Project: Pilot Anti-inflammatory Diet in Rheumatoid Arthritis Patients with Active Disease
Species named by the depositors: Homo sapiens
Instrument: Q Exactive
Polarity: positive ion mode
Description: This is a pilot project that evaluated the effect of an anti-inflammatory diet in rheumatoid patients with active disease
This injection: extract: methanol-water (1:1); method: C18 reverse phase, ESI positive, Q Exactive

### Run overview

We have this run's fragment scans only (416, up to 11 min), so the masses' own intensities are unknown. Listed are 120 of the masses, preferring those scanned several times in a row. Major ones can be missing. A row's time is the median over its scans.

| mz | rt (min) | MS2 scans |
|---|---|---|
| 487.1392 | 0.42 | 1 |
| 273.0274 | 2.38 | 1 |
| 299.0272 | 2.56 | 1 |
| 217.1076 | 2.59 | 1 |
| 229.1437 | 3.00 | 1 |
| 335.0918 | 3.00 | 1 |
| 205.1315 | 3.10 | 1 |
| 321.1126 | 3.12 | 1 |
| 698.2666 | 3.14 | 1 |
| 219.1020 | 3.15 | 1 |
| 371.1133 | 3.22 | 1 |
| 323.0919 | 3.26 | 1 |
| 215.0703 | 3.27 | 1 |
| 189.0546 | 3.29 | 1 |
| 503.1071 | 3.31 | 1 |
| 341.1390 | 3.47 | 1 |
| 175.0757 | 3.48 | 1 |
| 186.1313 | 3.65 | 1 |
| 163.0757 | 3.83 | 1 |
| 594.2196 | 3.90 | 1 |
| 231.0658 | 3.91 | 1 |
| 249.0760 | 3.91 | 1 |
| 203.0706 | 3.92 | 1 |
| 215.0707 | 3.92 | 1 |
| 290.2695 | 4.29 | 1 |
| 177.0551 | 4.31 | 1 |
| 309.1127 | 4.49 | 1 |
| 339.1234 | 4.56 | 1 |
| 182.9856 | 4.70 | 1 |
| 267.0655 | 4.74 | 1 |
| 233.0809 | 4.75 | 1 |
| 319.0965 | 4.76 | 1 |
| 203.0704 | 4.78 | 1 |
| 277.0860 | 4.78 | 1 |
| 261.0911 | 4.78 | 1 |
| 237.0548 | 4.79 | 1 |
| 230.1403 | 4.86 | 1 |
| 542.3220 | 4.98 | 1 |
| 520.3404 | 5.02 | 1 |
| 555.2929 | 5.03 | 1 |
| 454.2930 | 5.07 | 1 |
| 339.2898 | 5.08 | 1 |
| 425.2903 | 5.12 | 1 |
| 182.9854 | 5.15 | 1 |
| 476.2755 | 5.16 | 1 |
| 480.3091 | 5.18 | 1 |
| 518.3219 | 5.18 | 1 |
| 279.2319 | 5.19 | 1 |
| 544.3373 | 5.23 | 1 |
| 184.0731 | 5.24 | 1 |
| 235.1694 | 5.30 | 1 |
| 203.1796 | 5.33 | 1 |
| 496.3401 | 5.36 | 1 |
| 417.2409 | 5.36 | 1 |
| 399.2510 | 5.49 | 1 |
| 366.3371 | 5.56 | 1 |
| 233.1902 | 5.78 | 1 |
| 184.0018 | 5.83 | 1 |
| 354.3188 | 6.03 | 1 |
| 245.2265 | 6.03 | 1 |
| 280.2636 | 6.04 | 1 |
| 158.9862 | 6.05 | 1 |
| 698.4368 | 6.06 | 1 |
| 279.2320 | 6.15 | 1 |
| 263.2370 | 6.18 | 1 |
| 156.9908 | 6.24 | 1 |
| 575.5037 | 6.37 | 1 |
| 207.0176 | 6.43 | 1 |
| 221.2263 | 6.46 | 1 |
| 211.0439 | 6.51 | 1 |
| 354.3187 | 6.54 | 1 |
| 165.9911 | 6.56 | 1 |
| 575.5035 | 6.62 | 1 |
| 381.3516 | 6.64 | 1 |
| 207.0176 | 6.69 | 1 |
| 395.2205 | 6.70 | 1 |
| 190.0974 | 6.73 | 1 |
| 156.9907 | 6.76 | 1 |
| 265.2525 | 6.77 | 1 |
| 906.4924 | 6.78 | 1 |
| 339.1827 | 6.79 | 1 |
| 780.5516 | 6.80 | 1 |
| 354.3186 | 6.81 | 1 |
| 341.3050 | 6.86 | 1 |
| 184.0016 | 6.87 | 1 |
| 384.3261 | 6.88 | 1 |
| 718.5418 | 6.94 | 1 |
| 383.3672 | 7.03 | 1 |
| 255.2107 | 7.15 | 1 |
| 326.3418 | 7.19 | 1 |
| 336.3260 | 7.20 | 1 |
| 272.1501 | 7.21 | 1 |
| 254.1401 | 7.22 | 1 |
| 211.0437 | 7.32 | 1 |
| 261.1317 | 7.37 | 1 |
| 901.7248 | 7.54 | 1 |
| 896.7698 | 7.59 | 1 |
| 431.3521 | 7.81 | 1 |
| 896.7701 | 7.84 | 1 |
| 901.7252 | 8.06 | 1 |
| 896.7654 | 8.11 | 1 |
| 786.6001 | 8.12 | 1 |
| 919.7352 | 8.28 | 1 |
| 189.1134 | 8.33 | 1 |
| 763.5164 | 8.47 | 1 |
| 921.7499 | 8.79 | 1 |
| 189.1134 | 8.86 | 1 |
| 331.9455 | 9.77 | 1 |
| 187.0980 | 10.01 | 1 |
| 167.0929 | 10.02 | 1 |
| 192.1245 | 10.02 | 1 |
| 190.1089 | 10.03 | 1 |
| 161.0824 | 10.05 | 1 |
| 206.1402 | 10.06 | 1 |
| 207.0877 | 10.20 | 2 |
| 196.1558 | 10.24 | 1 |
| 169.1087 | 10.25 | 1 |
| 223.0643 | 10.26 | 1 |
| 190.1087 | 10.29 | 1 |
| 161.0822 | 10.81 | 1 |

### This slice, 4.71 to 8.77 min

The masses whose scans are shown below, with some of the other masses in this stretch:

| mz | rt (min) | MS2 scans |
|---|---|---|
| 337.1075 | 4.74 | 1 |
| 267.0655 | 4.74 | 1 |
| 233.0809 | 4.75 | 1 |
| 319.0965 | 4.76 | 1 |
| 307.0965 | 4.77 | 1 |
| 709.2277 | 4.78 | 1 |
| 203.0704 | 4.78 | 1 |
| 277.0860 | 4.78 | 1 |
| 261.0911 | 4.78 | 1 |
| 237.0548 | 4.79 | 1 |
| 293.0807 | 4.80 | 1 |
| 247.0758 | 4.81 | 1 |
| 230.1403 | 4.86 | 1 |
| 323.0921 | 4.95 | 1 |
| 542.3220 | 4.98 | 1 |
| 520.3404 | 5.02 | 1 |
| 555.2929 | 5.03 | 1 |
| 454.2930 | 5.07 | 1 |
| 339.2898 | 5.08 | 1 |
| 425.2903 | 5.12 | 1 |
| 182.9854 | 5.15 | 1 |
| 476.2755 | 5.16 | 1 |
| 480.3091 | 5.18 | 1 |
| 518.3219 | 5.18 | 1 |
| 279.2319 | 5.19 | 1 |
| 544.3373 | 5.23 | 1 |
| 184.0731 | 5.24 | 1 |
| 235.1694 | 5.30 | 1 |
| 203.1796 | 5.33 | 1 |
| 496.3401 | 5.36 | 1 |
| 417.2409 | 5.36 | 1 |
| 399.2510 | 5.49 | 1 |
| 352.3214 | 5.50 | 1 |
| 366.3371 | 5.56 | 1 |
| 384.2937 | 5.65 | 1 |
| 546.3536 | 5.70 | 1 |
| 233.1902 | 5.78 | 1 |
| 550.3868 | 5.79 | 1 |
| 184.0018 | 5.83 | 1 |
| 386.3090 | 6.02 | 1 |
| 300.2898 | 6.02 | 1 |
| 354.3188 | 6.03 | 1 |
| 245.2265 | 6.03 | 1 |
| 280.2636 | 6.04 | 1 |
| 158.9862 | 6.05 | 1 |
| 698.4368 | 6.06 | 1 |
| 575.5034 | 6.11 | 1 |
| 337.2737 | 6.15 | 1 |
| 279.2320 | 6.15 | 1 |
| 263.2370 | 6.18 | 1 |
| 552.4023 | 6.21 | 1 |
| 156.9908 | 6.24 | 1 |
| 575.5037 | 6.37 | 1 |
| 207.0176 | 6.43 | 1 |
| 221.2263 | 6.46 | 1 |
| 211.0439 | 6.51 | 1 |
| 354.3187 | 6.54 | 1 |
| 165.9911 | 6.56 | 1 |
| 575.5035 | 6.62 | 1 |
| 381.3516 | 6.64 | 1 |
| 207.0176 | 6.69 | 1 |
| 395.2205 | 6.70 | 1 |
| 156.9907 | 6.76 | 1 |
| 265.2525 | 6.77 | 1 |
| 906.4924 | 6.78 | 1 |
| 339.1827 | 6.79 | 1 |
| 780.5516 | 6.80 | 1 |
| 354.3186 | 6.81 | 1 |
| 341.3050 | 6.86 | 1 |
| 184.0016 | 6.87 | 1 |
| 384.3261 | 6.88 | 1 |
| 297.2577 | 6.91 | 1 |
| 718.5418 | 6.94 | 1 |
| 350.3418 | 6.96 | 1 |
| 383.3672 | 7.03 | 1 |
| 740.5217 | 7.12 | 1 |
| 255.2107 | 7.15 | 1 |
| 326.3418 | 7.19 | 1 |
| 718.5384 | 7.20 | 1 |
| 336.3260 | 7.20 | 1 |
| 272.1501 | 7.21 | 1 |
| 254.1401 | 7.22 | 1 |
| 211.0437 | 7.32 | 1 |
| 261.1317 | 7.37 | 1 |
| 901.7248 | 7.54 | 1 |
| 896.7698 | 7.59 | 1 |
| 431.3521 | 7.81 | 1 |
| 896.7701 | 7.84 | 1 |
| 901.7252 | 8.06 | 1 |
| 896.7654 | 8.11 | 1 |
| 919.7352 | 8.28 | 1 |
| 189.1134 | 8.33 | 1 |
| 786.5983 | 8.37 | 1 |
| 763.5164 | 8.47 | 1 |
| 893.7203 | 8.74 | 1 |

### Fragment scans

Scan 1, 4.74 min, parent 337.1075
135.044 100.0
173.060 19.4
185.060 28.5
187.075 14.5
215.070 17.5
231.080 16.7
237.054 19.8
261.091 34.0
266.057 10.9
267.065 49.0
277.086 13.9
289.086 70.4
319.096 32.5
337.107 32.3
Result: Neutral formula C20H18O6 ([M+H-H2O]+); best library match Sesamin, SMILES c1cc2c(cc1C1OCC3C(c4ccc5c(c4)OCO5)OCC13)OCO2. Belongs to Furanoid lignans.
Peak formulas, by exact mass:
135.044 = C8H7O2+
173.060 = C11H9O2+
185.060 = C12H9O2+
187.075 = C12H11O2+
231.080 = C17H11O+
237.054 = C15H9O3+
261.091 = C18H13O2+
266.057 = C16H10O4+•
267.065 = C16H11O4+
277.086 = C18H13O3+
289.086 = C19H13O3+
319.096 = C20H15O4+
337.107 = C20H17O5+ (precursor)

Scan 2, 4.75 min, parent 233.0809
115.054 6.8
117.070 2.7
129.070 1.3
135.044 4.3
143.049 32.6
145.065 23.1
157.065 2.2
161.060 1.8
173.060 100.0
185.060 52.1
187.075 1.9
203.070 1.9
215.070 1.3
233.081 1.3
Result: The ion is C13H13O4+. Confidence 0.99.
Peak formulas, by exact mass:
115.054 = C9H7+
135.044 = C8H7O2+
143.049 = C10H7O+
145.065 = C10H9O+
173.060 = C11H9O2+
185.060 = C12H9O2+
233.081 = C13H13O4+ (precursor)
Possible structures (probability):
O=C1CC2Cc3cc4c(cc3CC2O1)OCO4 as [M+H]+: 0.10
O=C1CCC(C=Cc2ccc3c(c2)OCO3)O1 as [M+H]+ (in silico): 0.09
Samin, OC1OCC2C(c3ccc4c(c3)OCO4)OCC12 as [M+H-H2O]+: 0.05
5-(1,3-benzodioxol-5-yl)-3-methylpenta-2,4-dienoic acid, CC(C=Cc1ccc2c(c1)OCO2)=CC(=O)O as [M+H]+: 0.04
something else: 0.72

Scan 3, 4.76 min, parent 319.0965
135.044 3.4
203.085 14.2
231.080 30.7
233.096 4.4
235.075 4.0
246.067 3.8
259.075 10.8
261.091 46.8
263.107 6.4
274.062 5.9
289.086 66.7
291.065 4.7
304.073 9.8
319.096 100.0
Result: Elutes with scan 1, and together they fit one molecule, C20H18O6, as [M+H-H2O]+ there and [M+H-2H2O]+ here. That would make the ion C20H15O4+.
Peak formulas, by exact mass:
135.044 = C8H7O2+
203.085 = C16H11+
231.080 = C17H11O+
233.096 = C17H13O+
235.075 = C16H11O2+
259.075 = C18H11O2+
261.091 = C18H13O2+
263.107 = C18H15O2+
289.086 = C19H13O3+
291.065 = C18H11O4+
304.073 = C19H12O4+•
319.096 = C20H15O4+ (precursor)

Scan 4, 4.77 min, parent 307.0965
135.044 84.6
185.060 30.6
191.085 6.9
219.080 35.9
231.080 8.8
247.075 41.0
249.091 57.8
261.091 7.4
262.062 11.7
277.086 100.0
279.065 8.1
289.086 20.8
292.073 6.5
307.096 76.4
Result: The ion is C19H15O4+. Confidence 0.99.
Peak formulas, by exact mass:
135.044 = C8H7O2+
185.060 = C12H9O2+
191.085 = C15H11+
219.080 = C16H11O+
231.080 = C17H11O+
247.075 = C17H11O2+
249.091 = C17H13O2+
261.091 = C18H13O2+
262.062 = C17H10O3+•
277.086 = C18H13O3+
279.065 = C17H11O4+
289.086 = C19H13O3+
307.096 = C19H15O4+ (precursor)

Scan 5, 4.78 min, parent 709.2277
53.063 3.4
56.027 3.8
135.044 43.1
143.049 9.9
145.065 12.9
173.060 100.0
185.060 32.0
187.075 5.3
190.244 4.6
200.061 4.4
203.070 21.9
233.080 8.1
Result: Appears at about the same time as scan 1, and the two masses fit one molecule, C20H18O6, as [M+H-H2O]+ there and [2M+H]+ here. So this ion is probably C40H37O12+.
Peak formulas, by exact mass:
135.044 = C8H7O2+
143.049 = C10H7O+
145.065 = C10H9O+
173.060 = C11H9O2+
185.060 = C12H9O2+
187.075 = C12H11O2+
203.070 = C12H11O3+

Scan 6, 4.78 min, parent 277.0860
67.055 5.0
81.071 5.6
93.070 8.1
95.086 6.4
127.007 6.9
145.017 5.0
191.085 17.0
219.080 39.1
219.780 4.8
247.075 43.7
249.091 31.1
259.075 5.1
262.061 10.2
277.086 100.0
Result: Ion formula probably C18H13O3+. Confidence 0.76.
Peak formulas, by exact mass:
219.080 = C16H11O+
247.075 = C17H11O2+
249.091 = C17H13O2+
259.075 = C18H11O2+
277.086 = C18H13O3+ (precursor)

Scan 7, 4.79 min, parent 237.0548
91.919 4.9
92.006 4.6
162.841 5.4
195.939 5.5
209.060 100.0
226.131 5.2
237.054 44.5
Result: Ion formula probably C15H9O3+. Confidence 0.71.
Peak formulas, by exact mass:
209.060 = C14H9O2+
237.054 = C15H9O3+ (precursor)

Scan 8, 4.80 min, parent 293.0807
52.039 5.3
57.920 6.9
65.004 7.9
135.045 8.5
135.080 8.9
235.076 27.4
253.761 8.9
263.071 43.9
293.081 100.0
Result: The ion is C18H13O4+. Confidence 0.98.
Peak formulas, by exact mass:
135.045 = C8H7O2+
235.076 = C16H11O2+
263.071 = C17H11O3+
293.081 = C18H13O4+ (precursor)
Possible structures for C18H12O4 [M+H]+ (probability):
3-(1,3-benzodioxol-5-ylmethylidene)-5-phenylfuran-2-one, O=C1OC(c2ccccc2)=CC1=Cc1ccc2c(c1)OCO2: 0.11
Cc1ccc2c(c1)Oc1c(ccc3cc4c(cc13)OCO4)O2: 0.04
something else: 0.85

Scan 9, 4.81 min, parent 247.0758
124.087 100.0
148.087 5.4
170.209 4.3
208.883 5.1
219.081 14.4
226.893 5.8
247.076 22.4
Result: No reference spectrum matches. No confident formula. Neutral losses: CO to 219.081.

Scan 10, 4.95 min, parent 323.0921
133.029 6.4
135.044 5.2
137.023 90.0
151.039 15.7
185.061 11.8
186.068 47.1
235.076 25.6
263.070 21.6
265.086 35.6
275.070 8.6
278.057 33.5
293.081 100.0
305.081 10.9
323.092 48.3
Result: The ion is C19H15O5+. Confidence 0.99.
Peak formulas, by exact mass:
133.029 = C8H5O2+
135.044 = C8H7O2+
137.023 = C7H5O3+
151.039 = C8H7O3+
185.061 = C12H9O2+
186.068 = C12H10O2+•
235.076 = C16H11O2+
263.070 = C17H11O3+
265.086 = C17H13O3+
275.070 = C18H11O3+
278.057 = C17H10O4+•
293.081 = C18H13O4+
305.081 = C19H13O4+
323.092 = C19H15O5+ (precursor)

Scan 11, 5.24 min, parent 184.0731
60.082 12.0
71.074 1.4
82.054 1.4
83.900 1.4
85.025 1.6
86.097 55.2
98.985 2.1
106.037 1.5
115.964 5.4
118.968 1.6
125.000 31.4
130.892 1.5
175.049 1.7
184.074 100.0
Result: The ion is C5H15NO4P+. Confidence 1.00.
Peak formulas, by exact mass:
60.082 = C3H10N+
86.097 = C5H12N+
125.000 = C2H6O4P+
184.074 = C5H15NO4P+ (precursor)

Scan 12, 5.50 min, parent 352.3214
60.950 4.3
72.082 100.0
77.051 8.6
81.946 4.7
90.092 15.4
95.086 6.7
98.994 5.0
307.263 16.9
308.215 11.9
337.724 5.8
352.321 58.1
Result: [M+H]+ of C22H41NO2; a weak lead is 2-(dimethylamino)ethyl (9Z,12Z)-octadeca-9,12-dienoate, CCCCCC=CCC=CCCCCCCCC(=O)OCCN(C)C or something close to it. Confidence 0.53. Class: Fatty Acyls.
Peak formulas, by exact mass:
72.082 = C4H10N+
90.092 = C4H12NO+
95.086 = C7H11+
307.263 = C20H35O2+
352.321 = C22H42NO2+ (precursor)

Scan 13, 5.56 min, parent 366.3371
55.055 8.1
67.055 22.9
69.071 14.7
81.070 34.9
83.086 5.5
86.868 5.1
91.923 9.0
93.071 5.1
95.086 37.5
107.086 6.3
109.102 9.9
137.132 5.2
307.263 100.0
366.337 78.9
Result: A weak lead: FA 18:2 ester of choline, C23H44NO2, [M]+. Confidence 0.63.
Peak formulas, by exact mass:
55.055 = C4H7+
67.055 = C5H7+
69.071 = C5H9+
81.070 = C6H9+
83.086 = C6H11+
93.071 = C7H9+
95.086 = C7H11+
107.086 = C8H11+
109.102 = C8H13+
307.263 = C20H35O2+
366.337 = C23H44NO2+ (precursor)

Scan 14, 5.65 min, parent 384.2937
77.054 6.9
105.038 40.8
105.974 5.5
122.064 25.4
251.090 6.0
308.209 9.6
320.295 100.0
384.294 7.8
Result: Ion formula probably C22H42NO2S+. Confidence 0.58.
Peak formulas, by exact mass:
105.038 = C4H9OS+
122.064 = C4H12NOS+
320.295 = C21H38NO+
384.294 = C22H42NO2S+ (precursor)

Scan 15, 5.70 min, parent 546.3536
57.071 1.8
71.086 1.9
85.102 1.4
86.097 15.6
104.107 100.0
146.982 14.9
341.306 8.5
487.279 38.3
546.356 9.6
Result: [M+Na]+ of LPC 18:0, C26H54NO7P; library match, given at the level the spectrum supports. (lysophosphatidylcholine).
Peak formulas, by exact mass:
85.102 = C6H13+
86.097 = C5H12N+
104.107 = C5H14NO+
146.982 = C2H5NaO4P+
341.306 = C21H41O3+
487.279 = C23H45NaO7P+
546.356 = C26H54NNaO7P+ (precursor)

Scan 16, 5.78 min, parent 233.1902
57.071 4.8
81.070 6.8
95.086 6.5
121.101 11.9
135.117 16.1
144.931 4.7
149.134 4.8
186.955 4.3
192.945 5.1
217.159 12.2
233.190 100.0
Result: The ion is C16H25O+. Confidence 1.00.
Peak formulas, by exact mass:
57.071 = C4H9+
81.070 = C6H9+
95.086 = C7H11+
121.101 = C9H13+
135.117 = C10H15+
149.134 = C11H17+
217.159 = C15H21O+
233.190 = C16H25O+ (precursor)
Possible structures for C16H24O [M+H]+ (probability):
1-(2,6,6-Trimethyl-2-cyclohexen-1-yl)-1,6-heptadien-3-one, C=CCCC(=O)C=CC1C(C)=CCCC1(C)C: 0.07
2,6-ditert-butyl-4-ethenylphenol, C=Cc1cc(C(C)(C)C)c(O)c(C(C)(C)C)c1: 0.05
something else: 0.88

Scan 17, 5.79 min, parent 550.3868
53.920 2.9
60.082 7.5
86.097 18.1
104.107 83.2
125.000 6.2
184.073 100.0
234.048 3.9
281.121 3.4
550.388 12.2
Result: LPC 20:1, C28H56NO7P, [M+H]+; lysophosphatidylcholine by its class-specific fragments.
Peak formulas, by exact mass:
60.082 = C3H10N+
86.097 = C5H12N+
104.107 = C5H14NO+
125.000 = C2H6O4P+
184.073 = C5H15NO4P+
550.388 = C28H57NO7P+ (precursor)

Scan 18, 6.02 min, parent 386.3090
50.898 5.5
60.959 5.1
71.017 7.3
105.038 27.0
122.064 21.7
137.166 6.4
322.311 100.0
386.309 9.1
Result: Likely formula C22H43NO2S ([M+H]+, ion C22H44NO2S+). Confidence 0.80.
Peak formulas, by exact mass:
105.038 = C4H9OS+
122.064 = C4H12NOS+
322.311 = C21H40NO+
386.309 = C22H44NO2S+ (precursor)
Possible structures for C22H43NO2S [M+H]+ (probability):
CCCCCCCCC=CCCCCCCCC(=O)NCCCS(C)=O (in silico): 0.19
something else: 0.81

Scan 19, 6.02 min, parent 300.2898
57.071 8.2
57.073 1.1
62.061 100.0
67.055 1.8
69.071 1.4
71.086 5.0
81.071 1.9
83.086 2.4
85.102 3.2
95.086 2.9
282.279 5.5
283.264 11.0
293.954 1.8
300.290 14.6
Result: Level 2: Palmitoylethanolamide | C18H37NO2 | [M+H]+ | CCCCCCCCCCCCCCCC(=O)NCCO Chain, branch and double-bond positions are not determined. Belongs to Organic acids and derivatives > Carboximidic acids and derivatives.
Peak formulas, by exact mass:
57.071 = C4H9+
62.061 = C2H8NO+
67.055 = C5H7+
69.071 = C5H9+
71.086 = C5H11+
81.071 = C6H9+
83.086 = C6H11+
85.102 = C6H13+
95.086 = C7H11+
283.264 = C18H35O2+
300.290 = C18H38NO2+ (precursor)

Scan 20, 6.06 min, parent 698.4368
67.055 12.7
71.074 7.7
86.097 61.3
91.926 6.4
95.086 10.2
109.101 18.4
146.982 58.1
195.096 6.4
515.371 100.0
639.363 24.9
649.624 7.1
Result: Ion formula probably C35H66NNaO9P+.
Peak formulas, by exact mass:
67.055 = C5H7+
86.097 = C5H12N+
95.086 = C7H11+
109.101 = C8H13+
146.982 = C2H5NaO4P+
639.363 = C32H57NaO9P+

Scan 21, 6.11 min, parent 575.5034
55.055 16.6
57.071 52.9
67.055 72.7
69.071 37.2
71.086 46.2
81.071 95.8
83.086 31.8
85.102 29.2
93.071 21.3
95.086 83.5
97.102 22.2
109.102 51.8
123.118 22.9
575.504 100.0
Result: Likely formula C37H68O5 ([M+H-H2O]+, ion C37H67O4+). Confidence 0.93. Class: Glycerolipids.
Peak formulas, by exact mass:
55.055 = C4H7+
57.071 = C4H9+
67.055 = C5H7+
69.071 = C5H9+
71.086 = C5H11+
81.071 = C6H9+
83.086 = C6H11+
85.102 = C6H13+
93.071 = C7H9+
95.086 = C7H11+
97.102 = C7H13+
109.102 = C8H13+
123.118 = C9H15+
575.504 = C37H67O4+ (precursor)

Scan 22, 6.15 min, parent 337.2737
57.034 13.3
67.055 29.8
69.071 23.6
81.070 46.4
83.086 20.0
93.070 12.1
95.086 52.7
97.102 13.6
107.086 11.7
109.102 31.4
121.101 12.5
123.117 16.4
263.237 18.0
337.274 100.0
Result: The ion is C21H37O3+. Confidence 1.00.
Peak formulas, by exact mass:
57.034 = C3H5O+
67.055 = C5H7+
69.071 = C5H9+
81.070 = C6H9+
83.086 = C6H11+
93.070 = C7H9+
95.086 = C7H11+
97.102 = C7H13+
107.086 = C8H11+
109.102 = C8H13+
121.101 = C9H13+
123.117 = C9H15+
263.237 = C18H31O+
337.274 = C21H37O3+ (precursor)

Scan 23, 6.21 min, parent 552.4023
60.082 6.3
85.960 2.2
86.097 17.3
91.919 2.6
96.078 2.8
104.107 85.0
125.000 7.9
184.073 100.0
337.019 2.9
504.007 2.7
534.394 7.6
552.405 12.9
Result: [M+H]+ of LPC 20:0, C28H58NO7P (rule-based lipid annotation).
Peak formulas, by exact mass:
60.082 = C3H10N+
86.097 = C5H12N+
104.107 = C5H14NO+
125.000 = C2H6O4P+
184.073 = C5H15NO4P+
534.394 = C28H57NO6P+
552.405 = C28H59NO7P+ (precursor)

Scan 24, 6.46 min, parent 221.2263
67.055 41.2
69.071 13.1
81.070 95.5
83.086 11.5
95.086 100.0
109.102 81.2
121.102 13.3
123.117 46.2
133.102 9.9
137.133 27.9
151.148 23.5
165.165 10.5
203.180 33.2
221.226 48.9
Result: The ion is C16H29+. Confidence 1.00.
Peak formulas, by exact mass:
67.055 = C5H7+
69.071 = C5H9+
81.070 = C6H9+
83.086 = C6H11+
95.086 = C7H11+
109.102 = C8H13+
121.102 = C9H13+
123.117 = C9H15+
137.133 = C10H17+
151.148 = C11H19+
165.165 = C12H21+
221.226 = C16H29+ (precursor)

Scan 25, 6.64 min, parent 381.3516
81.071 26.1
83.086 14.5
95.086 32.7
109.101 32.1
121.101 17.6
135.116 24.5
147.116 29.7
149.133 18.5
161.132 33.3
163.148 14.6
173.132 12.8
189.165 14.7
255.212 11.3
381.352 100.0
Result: The ion is C28H45+. Confidence 0.98. Class: Steroids and steroid derivatives.
Peak formulas, by exact mass:
81.071 = C6H9+
83.086 = C6H11+
95.086 = C7H11+
109.101 = C8H13+
121.101 = C9H13+
149.133 = C11H17+
161.132 = C12H17+
163.148 = C12H19+
189.165 = C14H21+
255.212 = C19H27+
381.352 = C28H45+ (precursor)

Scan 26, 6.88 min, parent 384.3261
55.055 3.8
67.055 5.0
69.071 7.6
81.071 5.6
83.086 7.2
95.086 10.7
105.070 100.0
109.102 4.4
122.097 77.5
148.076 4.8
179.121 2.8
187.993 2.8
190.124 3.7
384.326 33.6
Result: Likely formula C26H41NO ([M+H]+, ion C26H42NO+). Confidence 0.73. Class: Fatty Acyls.
Peak formulas, by exact mass:
67.055 = C5H7+
69.071 = C5H9+
81.071 = C6H9+
83.086 = C6H11+
95.086 = C7H11+
105.070 = C8H9+
109.102 = C8H13+
122.097 = C8H12N+
148.076 = C9H10NO+
384.326 = C26H42NO+ (precursor)

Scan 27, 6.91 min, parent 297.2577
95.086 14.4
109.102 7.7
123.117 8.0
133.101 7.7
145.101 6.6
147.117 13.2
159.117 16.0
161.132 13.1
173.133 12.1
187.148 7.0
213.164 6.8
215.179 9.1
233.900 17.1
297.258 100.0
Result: The ion is C22H33+. Confidence 0.92.
Peak formulas, by exact mass:
95.086 = C7H11+
109.102 = C8H13+
123.117 = C9H15+
133.101 = C10H13+
145.101 = C11H13+
147.117 = C11H15+
159.117 = C12H15+
161.132 = C12H17+
173.133 = C13H17+
187.148 = C14H19+
213.164 = C16H21+
215.179 = C16H23+
297.258 = C22H33+ (precursor)

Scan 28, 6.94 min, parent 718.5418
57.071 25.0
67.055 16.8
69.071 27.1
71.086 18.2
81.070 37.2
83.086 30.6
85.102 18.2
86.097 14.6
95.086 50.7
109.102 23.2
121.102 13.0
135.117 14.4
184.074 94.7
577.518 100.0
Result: The ion is C39H77NO8P+. Confidence 1.00. Class: Glycerophospholipids.
Peak formulas, by exact mass:
57.071 = C4H9+
67.055 = C5H7+
69.071 = C5H9+
71.086 = C5H11+
81.070 = C6H9+
83.086 = C6H11+
85.102 = C6H13+
86.097 = C5H12N+
95.086 = C7H11+
109.102 = C8H13+
121.102 = C9H13+
135.117 = C10H15+
184.074 = C5H15NO4P+

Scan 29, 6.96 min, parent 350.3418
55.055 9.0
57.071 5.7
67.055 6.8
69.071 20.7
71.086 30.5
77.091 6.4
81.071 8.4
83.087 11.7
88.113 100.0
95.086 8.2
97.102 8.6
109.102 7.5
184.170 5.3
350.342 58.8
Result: *NCCCCC with * = one 18:2 acyl chain, C23H43NO, [M+H]+ (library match).
Peak formulas, by exact mass:
55.055 = C4H7+
57.071 = C4H9+
67.055 = C5H7+
69.071 = C5H9+
71.086 = C5H11+
81.071 = C6H9+
83.087 = C6H11+
88.113 = C5H14N+
95.086 = C7H11+
97.102 = C7H13+
109.102 = C8H13+
184.170 = C11H22NO+
350.342 = C23H44NO+ (precursor)

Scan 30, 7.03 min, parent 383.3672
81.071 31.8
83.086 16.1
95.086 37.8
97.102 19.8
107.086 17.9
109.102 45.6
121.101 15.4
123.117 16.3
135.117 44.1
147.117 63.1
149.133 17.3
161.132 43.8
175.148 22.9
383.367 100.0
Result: The ion is C28H47+. Confidence 1.00. Class: Steroids and steroid derivatives.
Peak formulas, by exact mass:
81.071 = C6H9+
83.086 = C6H11+
95.086 = C7H11+
97.102 = C7H13+
107.086 = C8H11+
109.102 = C8H13+
121.101 = C9H13+
123.117 = C9H15+
135.117 = C10H15+
147.117 = C11H15+
149.133 = C11H17+
161.132 = C12H17+
175.148 = C13H19+
383.367 = C28H47+ (precursor)
Possible structures (probability):
Campesterol, CC(C)C(C)CCC(C)C1CCC2C3CC=C4CC(O)CCC4(C)C3CCC12C as [M+H-H2O]+: 0.26
6alpha-hydroxycampestanol, CC(C)C(C)CCC(C)C1CCC2C3CC(O)C4CC(O)CCC4(C)C3CCC12C as [M+H-2H2O]+: 0.04
something else: 0.70

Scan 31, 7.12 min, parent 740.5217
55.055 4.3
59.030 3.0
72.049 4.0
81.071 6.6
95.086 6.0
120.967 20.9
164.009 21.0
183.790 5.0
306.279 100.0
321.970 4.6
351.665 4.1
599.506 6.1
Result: Likely the lipid PE 34:1 (C39H76NO8P, [M+Na]+). Another ion of the same compound would help confirm this. Confidence 0.89.
Peak formulas, by exact mass:
55.055 = C4H7+
81.071 = C6H9+
95.086 = C7H11+
164.009 = C2H8NNaO4P+

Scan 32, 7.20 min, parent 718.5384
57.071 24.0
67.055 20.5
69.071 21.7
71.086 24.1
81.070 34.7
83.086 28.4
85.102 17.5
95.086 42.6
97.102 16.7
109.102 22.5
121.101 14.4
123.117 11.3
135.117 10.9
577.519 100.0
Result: Elutes with scan 31, and the two masses fit one molecule, C39H76NO8P, as [M+Na]+ there and [M+H]+ here. Fragments are those of a phosphatidylethanolamine. Mass fits PE 34:1, C39H76NO8P, as [M+H]+.
Peak formulas, by exact mass:
57.071 = C4H9+
67.055 = C5H7+
69.071 = C5H9+
71.086 = C5H11+
81.070 = C6H9+
83.086 = C6H11+
85.102 = C6H13+
95.086 = C7H11+
97.102 = C7H13+
109.102 = C8H13+
121.101 = C9H13+
123.117 = C9H15+
135.117 = C10H15+
577.519 = C37H69O4+

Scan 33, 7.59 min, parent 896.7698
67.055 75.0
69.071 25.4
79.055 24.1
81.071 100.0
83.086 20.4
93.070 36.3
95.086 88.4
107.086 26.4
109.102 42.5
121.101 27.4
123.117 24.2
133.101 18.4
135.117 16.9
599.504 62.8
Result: triacylglycerol; TG 54:6; C57H98O6; [M+NH4]+.
Peak formulas, by exact mass:
67.055 = C5H7+
69.071 = C5H9+
79.055 = C6H7+
81.071 = C6H9+
83.086 = C6H11+
93.070 = C7H9+
95.086 = C7H11+
107.086 = C8H11+
109.102 = C8H13+
121.101 = C9H13+
123.117 = C9H15+
133.101 = C10H13+
135.117 = C10H15+
599.504 = C39H67O4+

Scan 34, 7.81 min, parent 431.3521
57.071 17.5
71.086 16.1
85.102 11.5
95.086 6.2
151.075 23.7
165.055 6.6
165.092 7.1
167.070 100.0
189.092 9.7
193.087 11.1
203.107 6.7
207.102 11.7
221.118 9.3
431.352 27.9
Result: The ion is C28H47O3+. Confidence 0.99. Class: Prenol lipids.
Peak formulas, by exact mass:
57.071 = C4H9+
71.086 = C5H11+
85.102 = C6H13+
95.086 = C7H11+
151.075 = C9H11O2+
165.055 = C9H9O3+
165.092 = C10H13O2+
167.070 = C9H11O3+
189.092 = C12H13O2+
193.087 = C11H13O3+
203.107 = C13H15O2+
207.102 = C12H15O3+
221.118 = C13H17O3+
431.352 = C28H47O3+ (precursor)

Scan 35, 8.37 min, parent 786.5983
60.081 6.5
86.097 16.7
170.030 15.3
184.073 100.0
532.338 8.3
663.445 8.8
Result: Lipid: PC 36:2 (C44H84NO8P, [M+H]+).
Peak formulas, by exact mass:
60.081 = C3H10N+
86.097 = C5H12N+
184.073 = C5H15NO4P+

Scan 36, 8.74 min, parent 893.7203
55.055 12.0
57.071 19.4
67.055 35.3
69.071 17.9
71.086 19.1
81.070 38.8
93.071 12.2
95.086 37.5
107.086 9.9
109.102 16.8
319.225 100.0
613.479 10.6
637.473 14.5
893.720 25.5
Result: Ion formula probably C55H98NaO7+.
Peak formulas, by exact mass:
55.055 = C4H7+
57.071 = C4H9+
67.055 = C5H7+
69.071 = C5H9+
71.086 = C5H11+
81.070 = C6H9+
93.071 = C7H9+
95.086 = C7H11+
107.086 = C8H11+
109.102 = C8H13+
319.225 = C18H32NaO3+
893.720 = C55H98NaO7+ (precursor)

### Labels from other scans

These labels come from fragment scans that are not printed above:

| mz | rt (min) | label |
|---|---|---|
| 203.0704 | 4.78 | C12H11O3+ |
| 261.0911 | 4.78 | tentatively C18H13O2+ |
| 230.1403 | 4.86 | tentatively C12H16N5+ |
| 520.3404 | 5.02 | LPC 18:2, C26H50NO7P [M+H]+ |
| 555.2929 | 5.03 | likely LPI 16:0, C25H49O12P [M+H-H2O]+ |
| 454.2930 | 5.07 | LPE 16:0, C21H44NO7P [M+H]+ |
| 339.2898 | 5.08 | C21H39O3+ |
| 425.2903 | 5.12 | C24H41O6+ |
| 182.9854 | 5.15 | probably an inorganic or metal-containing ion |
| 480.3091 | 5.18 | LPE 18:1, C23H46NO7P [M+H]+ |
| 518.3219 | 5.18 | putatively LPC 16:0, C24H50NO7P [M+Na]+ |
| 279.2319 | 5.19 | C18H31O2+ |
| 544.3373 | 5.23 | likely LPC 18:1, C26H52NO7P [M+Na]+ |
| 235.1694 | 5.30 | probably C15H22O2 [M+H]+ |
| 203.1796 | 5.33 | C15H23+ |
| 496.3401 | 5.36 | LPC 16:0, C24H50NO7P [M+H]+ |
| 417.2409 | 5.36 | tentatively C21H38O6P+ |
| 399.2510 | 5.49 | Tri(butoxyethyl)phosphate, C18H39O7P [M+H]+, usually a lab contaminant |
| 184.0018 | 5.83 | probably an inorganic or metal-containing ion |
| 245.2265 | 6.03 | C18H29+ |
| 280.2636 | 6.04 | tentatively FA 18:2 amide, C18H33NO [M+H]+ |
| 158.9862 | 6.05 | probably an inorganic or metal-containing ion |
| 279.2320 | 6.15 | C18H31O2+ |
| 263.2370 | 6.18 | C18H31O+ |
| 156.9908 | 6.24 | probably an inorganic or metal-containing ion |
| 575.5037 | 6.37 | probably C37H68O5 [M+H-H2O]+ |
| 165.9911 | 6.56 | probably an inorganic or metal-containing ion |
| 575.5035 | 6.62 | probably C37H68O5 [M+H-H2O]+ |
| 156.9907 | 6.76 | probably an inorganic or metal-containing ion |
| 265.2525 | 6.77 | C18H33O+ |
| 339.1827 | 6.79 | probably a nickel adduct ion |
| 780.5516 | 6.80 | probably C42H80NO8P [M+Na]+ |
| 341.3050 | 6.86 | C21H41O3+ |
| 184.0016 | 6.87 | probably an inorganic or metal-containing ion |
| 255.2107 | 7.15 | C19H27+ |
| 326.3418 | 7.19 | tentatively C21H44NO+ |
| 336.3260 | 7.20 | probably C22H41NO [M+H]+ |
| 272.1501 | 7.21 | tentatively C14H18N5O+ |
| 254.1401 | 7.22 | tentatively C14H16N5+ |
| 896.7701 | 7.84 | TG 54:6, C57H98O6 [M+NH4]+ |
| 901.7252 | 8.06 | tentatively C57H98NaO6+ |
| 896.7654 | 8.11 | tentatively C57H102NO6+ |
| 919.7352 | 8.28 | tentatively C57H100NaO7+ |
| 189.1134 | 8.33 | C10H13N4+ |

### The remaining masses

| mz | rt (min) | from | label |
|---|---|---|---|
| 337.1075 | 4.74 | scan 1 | putatively Sesamin, C20H18O6 [M+H-H2O]+ |
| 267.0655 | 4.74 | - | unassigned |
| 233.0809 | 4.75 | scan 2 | C13H13O4+ |
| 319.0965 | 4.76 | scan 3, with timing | probably [M+H-2H2O]+ of the molecule that gives 337.1075 (putatively Sesamin) |
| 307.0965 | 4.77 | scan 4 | C19H15O4+ |
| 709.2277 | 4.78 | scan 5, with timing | probably [2M+H]+ of the molecule that gives 337.1075 (putatively Sesamin) |
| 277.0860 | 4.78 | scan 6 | tentatively C18H13O3+ |
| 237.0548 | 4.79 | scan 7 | tentatively C15H9O3+ |
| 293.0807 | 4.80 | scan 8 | C18H13O4+ |
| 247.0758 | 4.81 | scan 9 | unassigned |
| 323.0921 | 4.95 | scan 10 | C19H15O5+ |
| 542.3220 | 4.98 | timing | probably [M+Na]+ of the molecule that gives 520.3404 (LPC 18:2) |
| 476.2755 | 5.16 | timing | probably [M+Na]+ of the molecule that gives 454.2930 (LPE 16:0) |
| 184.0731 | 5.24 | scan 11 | C5H15NO4P+ |
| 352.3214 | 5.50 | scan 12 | tentatively 2-(dimethylamino)ethyl (9Z,12Z)-octadeca-9,12-dienoate or an isomer, C22H41NO2 [M+H]+ |
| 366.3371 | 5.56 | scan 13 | tentatively FA 18:2 ester of choline, C23H44NO2 [M]+ |
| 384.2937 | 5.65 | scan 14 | tentatively C22H42NO2S+ |
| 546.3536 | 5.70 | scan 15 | putatively LPC 18:0, C26H54NO7P [M+Na]+ |
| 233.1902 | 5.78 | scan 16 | C16H25O+ |
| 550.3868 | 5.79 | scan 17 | LPC 20:1, C28H56NO7P [M+H]+ |
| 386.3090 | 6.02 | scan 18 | probably C22H43NO2S [M+H]+ |
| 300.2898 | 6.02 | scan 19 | putatively Palmitoylethanolamide or an isomer, C18H37NO2 [M+H]+ |
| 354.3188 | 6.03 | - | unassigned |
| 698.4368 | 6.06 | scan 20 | tentatively C35H66NNaO9P+ |
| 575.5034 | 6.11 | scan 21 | probably C37H68O5 [M+H-H2O]+ |
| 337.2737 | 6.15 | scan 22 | C21H37O3+ |
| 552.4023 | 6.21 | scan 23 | LPC 20:0, C28H58NO7P [M+H]+ |
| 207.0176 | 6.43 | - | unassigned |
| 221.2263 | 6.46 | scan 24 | C16H29+ |
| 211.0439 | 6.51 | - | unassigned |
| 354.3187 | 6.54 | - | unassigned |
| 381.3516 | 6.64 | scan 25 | C28H45+ |
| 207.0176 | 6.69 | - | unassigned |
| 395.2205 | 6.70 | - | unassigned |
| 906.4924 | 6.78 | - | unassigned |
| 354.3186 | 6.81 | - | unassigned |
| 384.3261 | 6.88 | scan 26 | probably C26H41NO [M+H]+ |
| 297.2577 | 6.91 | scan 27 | C22H33+ |
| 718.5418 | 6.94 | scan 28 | C39H77NO8P+ |
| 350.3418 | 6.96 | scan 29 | probably C23H43NO [M+H]+ |
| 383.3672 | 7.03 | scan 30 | C28H47+ |
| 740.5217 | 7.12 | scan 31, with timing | probably [M+Na]+ of the molecule that gives 718.5384 (PE 34:1) |
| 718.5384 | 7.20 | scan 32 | PE 34:1, C39H76NO8P [M+H]+ |
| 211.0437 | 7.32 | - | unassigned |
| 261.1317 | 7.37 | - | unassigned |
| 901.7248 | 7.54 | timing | probably [M+Na]+ of the molecule that gives 896.7698 (TG 54:6) |
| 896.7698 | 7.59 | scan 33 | TG 54:6, C57H98O6 [M+NH4]+ |
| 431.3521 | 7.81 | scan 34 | C28H47O3+ |
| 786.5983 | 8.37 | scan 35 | PC 36:2, C44H84NO8P [M+H]+ |
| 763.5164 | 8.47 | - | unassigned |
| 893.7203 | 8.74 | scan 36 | tentatively C55H98NaO7+ |

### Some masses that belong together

- At 4.74 min, 3 masses probably come from one molecule, putatively Sesamin (C20H18O6): 337.1075 [M+H-H2O]+, 319.0965 [M+H-2H2O]+ and 709.2277 [2M+H]+.
- At 5.02 min, 2 masses probably come from one molecule, LPC 18:2 (C26H50NO7P): 520.3404 [M+H]+ and 542.3220 [M+Na]+.
- At 5.07 min, 2 masses probably come from one molecule, LPE 16:0 (C21H44NO7P): 454.2930 [M+H]+ and 476.2755 [M+Na]+.
- At 7.20 min, 2 masses probably come from one molecule, PE 34:1 (C39H76NO8P): 718.5384 [M+H]+ and 740.5217 [M+Na]+.
- At 7.59 min, 2 masses probably come from one molecule, TG 54:6 (C57H98O6): 896.7698 [M+NH4]+ and 901.7248 [M+Na]+.